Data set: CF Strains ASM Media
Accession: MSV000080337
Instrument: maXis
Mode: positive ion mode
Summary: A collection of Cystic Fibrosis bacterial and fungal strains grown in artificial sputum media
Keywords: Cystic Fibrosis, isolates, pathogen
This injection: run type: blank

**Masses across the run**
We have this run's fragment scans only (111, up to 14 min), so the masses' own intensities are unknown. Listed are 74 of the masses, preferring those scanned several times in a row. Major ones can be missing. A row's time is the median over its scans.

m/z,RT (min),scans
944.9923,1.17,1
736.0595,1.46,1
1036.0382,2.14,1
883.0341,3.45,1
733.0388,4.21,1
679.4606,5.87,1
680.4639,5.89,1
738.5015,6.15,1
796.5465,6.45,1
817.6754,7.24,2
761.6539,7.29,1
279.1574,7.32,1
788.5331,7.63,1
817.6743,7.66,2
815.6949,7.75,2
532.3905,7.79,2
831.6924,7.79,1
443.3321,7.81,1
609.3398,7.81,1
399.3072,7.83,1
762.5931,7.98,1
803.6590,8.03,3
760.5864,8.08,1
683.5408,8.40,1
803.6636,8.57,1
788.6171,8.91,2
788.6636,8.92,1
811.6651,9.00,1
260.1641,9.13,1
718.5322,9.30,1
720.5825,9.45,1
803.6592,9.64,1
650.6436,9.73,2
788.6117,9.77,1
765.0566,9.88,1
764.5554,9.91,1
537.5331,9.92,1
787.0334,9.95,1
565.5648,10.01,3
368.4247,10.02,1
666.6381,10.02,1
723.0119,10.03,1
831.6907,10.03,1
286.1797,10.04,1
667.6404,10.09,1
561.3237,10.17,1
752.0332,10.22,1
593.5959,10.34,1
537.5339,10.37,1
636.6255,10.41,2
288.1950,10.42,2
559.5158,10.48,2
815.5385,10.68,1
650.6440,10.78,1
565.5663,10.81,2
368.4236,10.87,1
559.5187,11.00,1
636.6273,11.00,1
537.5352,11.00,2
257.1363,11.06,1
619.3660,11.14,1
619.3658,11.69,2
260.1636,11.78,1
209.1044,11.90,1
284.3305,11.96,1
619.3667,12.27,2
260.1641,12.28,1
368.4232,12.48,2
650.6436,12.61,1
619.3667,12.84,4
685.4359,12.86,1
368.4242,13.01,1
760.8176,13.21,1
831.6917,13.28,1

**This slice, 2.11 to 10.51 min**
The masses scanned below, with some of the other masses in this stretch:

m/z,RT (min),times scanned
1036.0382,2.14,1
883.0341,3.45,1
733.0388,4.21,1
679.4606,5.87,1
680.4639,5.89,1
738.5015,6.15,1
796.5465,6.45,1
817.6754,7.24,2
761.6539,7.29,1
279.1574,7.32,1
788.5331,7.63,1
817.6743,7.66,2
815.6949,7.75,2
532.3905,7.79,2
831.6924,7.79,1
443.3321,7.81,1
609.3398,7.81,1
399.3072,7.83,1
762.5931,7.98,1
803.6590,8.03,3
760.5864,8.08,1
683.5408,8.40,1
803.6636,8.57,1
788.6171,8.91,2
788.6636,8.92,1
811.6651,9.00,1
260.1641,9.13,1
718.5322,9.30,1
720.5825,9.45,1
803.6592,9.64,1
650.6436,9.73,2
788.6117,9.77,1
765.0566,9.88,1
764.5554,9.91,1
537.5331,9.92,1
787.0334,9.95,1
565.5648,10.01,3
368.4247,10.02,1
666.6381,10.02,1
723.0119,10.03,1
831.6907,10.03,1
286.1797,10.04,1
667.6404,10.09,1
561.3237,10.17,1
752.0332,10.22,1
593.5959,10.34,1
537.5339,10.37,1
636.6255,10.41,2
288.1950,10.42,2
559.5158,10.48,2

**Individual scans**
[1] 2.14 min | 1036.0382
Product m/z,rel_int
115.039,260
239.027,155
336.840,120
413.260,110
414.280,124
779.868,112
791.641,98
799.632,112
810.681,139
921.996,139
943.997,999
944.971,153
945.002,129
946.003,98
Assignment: Precursor loses C3H9NO2 to 944.971. Small ions: 115.039 C5H7O3+.

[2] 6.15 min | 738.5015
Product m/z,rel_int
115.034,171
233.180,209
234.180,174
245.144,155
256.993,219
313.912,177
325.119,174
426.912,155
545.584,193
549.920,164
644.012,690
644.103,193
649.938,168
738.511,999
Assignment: Ion formula probably C41H73NO8P+. A better scan would help confirm this.

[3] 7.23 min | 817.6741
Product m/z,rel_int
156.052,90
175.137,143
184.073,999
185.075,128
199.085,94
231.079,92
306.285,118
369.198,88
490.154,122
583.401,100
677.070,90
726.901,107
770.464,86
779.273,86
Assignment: A weak lead: SM 41:1;O3, C46H93N2O7P, [M+H]+. A better scan would help confirm this.

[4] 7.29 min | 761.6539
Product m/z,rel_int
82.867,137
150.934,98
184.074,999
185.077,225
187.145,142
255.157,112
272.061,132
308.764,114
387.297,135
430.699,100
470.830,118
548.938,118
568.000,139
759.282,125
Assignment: sphingomyelin; SM 38:0;O2; C43H89N2O6P; [M+H]+.

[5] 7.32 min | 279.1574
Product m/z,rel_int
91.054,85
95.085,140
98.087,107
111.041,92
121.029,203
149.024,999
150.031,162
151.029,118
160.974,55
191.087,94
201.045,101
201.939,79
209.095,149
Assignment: Ion formula probably C16H23O4+.
Candidates for C16H22O4 [M+H]+, with the chance of each: 0.11 Butyl isobutyl phthalate, CCCCOC(=O)c1ccccc1C(=O)OCC(C)C | 0.05 Octyl hydrogen phthalate, CCCCCCCCOC(=O)c1ccccc1C(=O)O | 0.04 Dibutyl phthalate, CCCCOC(=O)c1ccccc1C(=O)OCCCC | 0.80 other

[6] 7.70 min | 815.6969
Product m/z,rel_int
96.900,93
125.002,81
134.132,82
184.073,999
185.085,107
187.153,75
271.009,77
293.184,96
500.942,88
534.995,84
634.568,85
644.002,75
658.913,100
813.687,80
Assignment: sphingomyelin; SM 42:1;O2; C47H95N2O6P; [M+H]+.

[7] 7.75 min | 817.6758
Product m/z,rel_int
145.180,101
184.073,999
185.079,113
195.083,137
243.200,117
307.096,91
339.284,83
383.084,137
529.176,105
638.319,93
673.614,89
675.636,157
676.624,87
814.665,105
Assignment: Ion formula probably C46H94N2O7P+. A better scan would help confirm this.

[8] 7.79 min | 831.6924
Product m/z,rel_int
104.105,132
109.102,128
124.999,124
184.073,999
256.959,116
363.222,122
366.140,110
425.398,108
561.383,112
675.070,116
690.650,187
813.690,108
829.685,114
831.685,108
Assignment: Ion formula probably C47H96N2O7P+. A better scan would help confirm this.

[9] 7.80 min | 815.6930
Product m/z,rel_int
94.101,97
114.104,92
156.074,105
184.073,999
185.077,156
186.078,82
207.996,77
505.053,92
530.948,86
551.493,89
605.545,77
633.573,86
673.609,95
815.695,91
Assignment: A weak lead: SM 42:1;O2, C47H95N2O6P, [M+H]+. A better scan would help confirm this.

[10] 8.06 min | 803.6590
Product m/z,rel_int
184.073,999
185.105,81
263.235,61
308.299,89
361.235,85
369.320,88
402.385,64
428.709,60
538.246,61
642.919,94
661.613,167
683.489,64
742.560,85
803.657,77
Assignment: Ion formula C45H92N2O7P+; adduct and structure open. A better scan would help confirm this.

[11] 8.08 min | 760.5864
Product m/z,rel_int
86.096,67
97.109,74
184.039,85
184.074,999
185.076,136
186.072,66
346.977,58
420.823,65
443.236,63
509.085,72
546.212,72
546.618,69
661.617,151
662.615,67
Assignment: Probably PC 34:1, C42H82NO8P, as [M+H]+.

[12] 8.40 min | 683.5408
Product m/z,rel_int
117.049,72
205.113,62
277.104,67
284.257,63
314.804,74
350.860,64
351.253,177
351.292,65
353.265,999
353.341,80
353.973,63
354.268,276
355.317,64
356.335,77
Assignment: Ion formula C38H76NaO8+; adduct and structure open. A better scan would help confirm this.

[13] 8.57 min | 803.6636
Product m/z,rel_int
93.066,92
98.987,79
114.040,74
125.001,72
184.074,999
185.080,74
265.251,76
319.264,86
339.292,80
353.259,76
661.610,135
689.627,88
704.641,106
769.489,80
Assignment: Probably SM 40:1;O3, C45H91N2O7P, as [M+H]+.

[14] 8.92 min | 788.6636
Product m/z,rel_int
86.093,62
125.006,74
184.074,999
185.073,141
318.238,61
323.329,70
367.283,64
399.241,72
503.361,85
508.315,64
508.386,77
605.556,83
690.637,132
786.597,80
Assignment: A weak lead: SM 39:2;O2, C44H87N2O6P, [M+NH4]+.

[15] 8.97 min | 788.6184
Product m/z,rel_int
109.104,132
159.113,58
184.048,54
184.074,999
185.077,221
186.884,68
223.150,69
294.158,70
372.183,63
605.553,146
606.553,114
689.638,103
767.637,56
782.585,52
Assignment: Fragments are those of a phosphatidylcholine. Mass fits PC 36:1, C44H86NO8P, as [M+H]+.

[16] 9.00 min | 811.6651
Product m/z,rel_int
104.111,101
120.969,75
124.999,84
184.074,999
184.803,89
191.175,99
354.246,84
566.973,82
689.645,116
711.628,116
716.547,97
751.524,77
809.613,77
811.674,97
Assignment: Probably SM 42:3;O2, C47H91N2O6P, as [M+H]+.

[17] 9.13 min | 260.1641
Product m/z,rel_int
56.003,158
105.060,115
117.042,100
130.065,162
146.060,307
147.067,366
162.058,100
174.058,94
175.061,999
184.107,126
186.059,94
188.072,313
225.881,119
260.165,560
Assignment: [M+H]+ of C16H21NO2; probably 2-heptyl-3-hydroxy-4(1H)-Quinolone, CCCCCCCc1nc2ccccc2c(O)c1O or a near isomer. A better scan would help confirm this.
Candidates for C16H21NO2 [M+H]+, with the chance of each: 0.38 2-heptyl-3-hydroxy-4(1H)-Quinolone, CCCCCCCc1nc2ccccc2c(O)c1O | 0.62 other

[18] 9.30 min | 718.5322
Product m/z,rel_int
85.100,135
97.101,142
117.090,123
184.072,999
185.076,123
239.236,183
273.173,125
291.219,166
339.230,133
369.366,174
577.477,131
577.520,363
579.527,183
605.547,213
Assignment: Ion formula C39H77NO8P+; adduct and structure open. A better scan would help confirm this.

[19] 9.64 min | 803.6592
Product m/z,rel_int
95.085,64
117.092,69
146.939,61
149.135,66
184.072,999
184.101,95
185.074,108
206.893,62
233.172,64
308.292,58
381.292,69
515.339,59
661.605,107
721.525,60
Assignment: Ion formula probably C45H92N2O7P+. A better scan would help confirm this.

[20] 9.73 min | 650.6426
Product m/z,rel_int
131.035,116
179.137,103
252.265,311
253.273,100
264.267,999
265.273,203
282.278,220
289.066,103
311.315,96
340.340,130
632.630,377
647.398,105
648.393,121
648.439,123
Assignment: Cer 18:1;O2/24:0, C42H83NO3, [M+H]+; ceramide by its class-specific fragments.

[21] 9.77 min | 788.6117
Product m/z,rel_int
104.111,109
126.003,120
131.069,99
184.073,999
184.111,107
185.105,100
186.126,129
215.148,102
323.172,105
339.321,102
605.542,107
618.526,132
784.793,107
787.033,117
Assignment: Ion formula probably C44H87NO8P+. A better scan would help confirm this.

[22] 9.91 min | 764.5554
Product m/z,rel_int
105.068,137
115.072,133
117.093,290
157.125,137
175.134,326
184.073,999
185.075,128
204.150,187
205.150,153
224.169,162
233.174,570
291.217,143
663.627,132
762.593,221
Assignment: Lipid: PC O-36:6 (C44H78NO7P, [M+H]+).

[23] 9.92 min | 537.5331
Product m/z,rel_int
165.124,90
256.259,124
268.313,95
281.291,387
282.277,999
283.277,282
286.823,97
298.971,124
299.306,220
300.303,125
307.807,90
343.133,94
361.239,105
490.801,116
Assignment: Ion formula probably C34H69N2O2+. A better scan would help confirm this.
Candidates for C34H68N2O2 [M+H]+, with the chance of each: 0.24 N-[2-(hexadecanoylamino)ethyl]hexadecanamide, CCCCCCCCCCCCCCCC(=O)NCCNC(=O)CCCCCCCCCCCCCCC | 0.76 other

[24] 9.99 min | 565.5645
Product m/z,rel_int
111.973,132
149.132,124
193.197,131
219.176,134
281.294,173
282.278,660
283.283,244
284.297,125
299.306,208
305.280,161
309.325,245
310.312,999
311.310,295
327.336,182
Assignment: [M+H]+ of C36H72N2O2; a weak lead is N-[2-(hexadecanoylamino)ethyl]octadecanamide, CCCCCCCCCCCCCCCCCC(=O)NCCNC(=O)CCCCCCCCCCCCCCC or something close to it. A better scan would help confirm this.

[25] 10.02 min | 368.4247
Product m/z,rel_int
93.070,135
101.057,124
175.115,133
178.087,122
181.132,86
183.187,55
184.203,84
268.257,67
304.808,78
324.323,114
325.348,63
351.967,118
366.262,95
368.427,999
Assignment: Ion formula probably C25H54N+. A better scan would help confirm this.

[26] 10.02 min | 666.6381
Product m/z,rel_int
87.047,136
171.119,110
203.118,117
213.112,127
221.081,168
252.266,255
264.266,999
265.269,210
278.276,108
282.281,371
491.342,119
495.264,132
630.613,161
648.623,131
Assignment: Precursor loses 2 H2O to 630.613. Ion formula probably C42H84NO4+.

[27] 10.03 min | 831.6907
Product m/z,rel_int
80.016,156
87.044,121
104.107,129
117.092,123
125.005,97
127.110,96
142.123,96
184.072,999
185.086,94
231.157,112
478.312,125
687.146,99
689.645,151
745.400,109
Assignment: Ion formula probably C47H96N2O7P+. A better scan would help confirm this.

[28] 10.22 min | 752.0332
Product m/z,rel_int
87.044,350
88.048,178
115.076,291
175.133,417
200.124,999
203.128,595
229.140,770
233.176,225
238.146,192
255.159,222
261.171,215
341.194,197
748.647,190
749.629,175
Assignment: Small ions: 115.076 C6H11O2+, 87.044 C4H7O2+.

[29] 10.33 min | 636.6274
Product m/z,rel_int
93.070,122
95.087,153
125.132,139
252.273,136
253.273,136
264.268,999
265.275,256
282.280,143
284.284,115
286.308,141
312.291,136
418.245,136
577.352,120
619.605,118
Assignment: [M+H]+ of Cer 18:1;O2/23:0, C41H81NO3 (rule-based lipid annotation). Double-bond positions are not determined.

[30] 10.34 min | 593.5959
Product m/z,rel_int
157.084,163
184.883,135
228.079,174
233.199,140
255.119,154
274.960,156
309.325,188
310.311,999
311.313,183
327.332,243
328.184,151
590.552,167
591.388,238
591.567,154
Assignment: C38H77N2O2+; most likely C38H76N2O2 as [M+H]+. No structure assigned. Much of the strong signal is not assigned to this ion.

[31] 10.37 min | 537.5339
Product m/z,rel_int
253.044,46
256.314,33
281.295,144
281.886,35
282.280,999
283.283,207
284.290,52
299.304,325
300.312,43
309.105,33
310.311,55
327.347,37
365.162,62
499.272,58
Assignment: [M+H]+ of C34H68N2O2; a weak lead is N-[2-(hexadecanoylamino)ethyl]hexadecanamide, CCCCCCCCCCCCCCCC(=O)NCCNC(=O)CCCCCCCCCCCCCCC or something close to it.

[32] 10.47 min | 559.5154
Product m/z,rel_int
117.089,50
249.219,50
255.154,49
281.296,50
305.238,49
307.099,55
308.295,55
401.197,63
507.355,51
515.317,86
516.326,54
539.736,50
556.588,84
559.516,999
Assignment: Ion formula C34H68N2NaO2+; adduct and structure open. This ion alone may not settle the call.

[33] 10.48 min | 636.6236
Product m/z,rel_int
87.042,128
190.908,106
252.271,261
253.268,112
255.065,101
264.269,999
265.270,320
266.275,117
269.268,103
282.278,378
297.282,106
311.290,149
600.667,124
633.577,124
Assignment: A weak lead: Cer 41:1;O2, C41H81NO3, [M+H]+. A better scan would help confirm this.

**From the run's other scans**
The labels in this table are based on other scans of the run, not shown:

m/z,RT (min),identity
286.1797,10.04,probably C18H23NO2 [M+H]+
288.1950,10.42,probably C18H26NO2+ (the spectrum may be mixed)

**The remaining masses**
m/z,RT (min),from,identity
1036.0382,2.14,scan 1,unknown
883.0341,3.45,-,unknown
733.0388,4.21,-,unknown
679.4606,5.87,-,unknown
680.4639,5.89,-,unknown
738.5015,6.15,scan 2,tentatively C41H73NO8P+
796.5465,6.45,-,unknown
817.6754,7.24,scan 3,"tentatively SM 41:1;O3, C46H93N2O7P [M+H]+"
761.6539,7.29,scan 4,"SM 38:0;O2, C43H89N2O6P [M+H]+"
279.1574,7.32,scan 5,tentatively C16H23O4+
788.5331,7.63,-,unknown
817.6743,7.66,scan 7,tentatively C46H94N2O7P+
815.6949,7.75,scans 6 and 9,"SM 42:1;O2, C47H95N2O6P [M+H]+"
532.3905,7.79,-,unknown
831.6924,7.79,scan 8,tentatively C47H96N2O7P+
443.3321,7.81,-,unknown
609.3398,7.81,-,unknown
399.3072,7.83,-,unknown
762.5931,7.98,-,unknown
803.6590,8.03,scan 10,probably C45H92N2O7P+
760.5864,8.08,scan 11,"likely PC 34:1, C42H82NO8P [M+H]+"
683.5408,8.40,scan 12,probably C38H76NaO8+
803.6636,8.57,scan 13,"likely SM 40:1;O3, C45H91N2O7P [M+H]+"
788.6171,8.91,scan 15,"PC 36:1, C44H86NO8P [M+H]+"
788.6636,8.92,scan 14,"tentatively SM 39:2;O2, C44H87N2O6P [M+NH4]+"
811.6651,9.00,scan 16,"likely SM 42:3;O2, C47H91N2O6P [M+H]+"
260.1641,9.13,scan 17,"likely 2-heptyl-3-hydroxy-4(1H)-Quinolone or an isomer, C16H21NO2 [M+H]+"
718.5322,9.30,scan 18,probably C39H77NO8P+
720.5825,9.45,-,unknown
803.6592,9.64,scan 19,tentatively C45H92N2O7P+
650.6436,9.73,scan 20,"Cer 18:1;O2/24:0, C42H83NO3 [M+H]+"
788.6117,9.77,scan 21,tentatively C44H87NO8P+
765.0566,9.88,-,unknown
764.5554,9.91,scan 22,"PC O-36:6, C44H78NO7P [M+H]+"
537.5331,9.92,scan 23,tentatively C34H69N2O2+
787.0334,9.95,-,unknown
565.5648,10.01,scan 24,"tentatively N-[2-(hexadecanoylamino)ethyl]octadecanamide or an isomer, C36H72N2O2 [M+H]+, usually a lab contaminant"
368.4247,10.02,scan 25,tentatively C25H54N+
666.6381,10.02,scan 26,tentatively C42H84NO4+
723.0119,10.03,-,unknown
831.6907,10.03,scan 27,tentatively C47H96N2O7P+
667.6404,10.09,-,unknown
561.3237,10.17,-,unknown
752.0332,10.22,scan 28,unknown
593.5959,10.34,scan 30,probably C38H76N2O2 [M+H]+ (the spectrum may be mixed)
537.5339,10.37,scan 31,"tentatively N-[2-(hexadecanoylamino)ethyl]hexadecanamide or an isomer, C34H68N2O2 [M+H]+, usually a lab contaminant"
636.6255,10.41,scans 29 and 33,"Cer 18:1;O2/23:0, C41H81NO3 [M+H]+"
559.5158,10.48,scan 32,probably C34H68N2NaO2+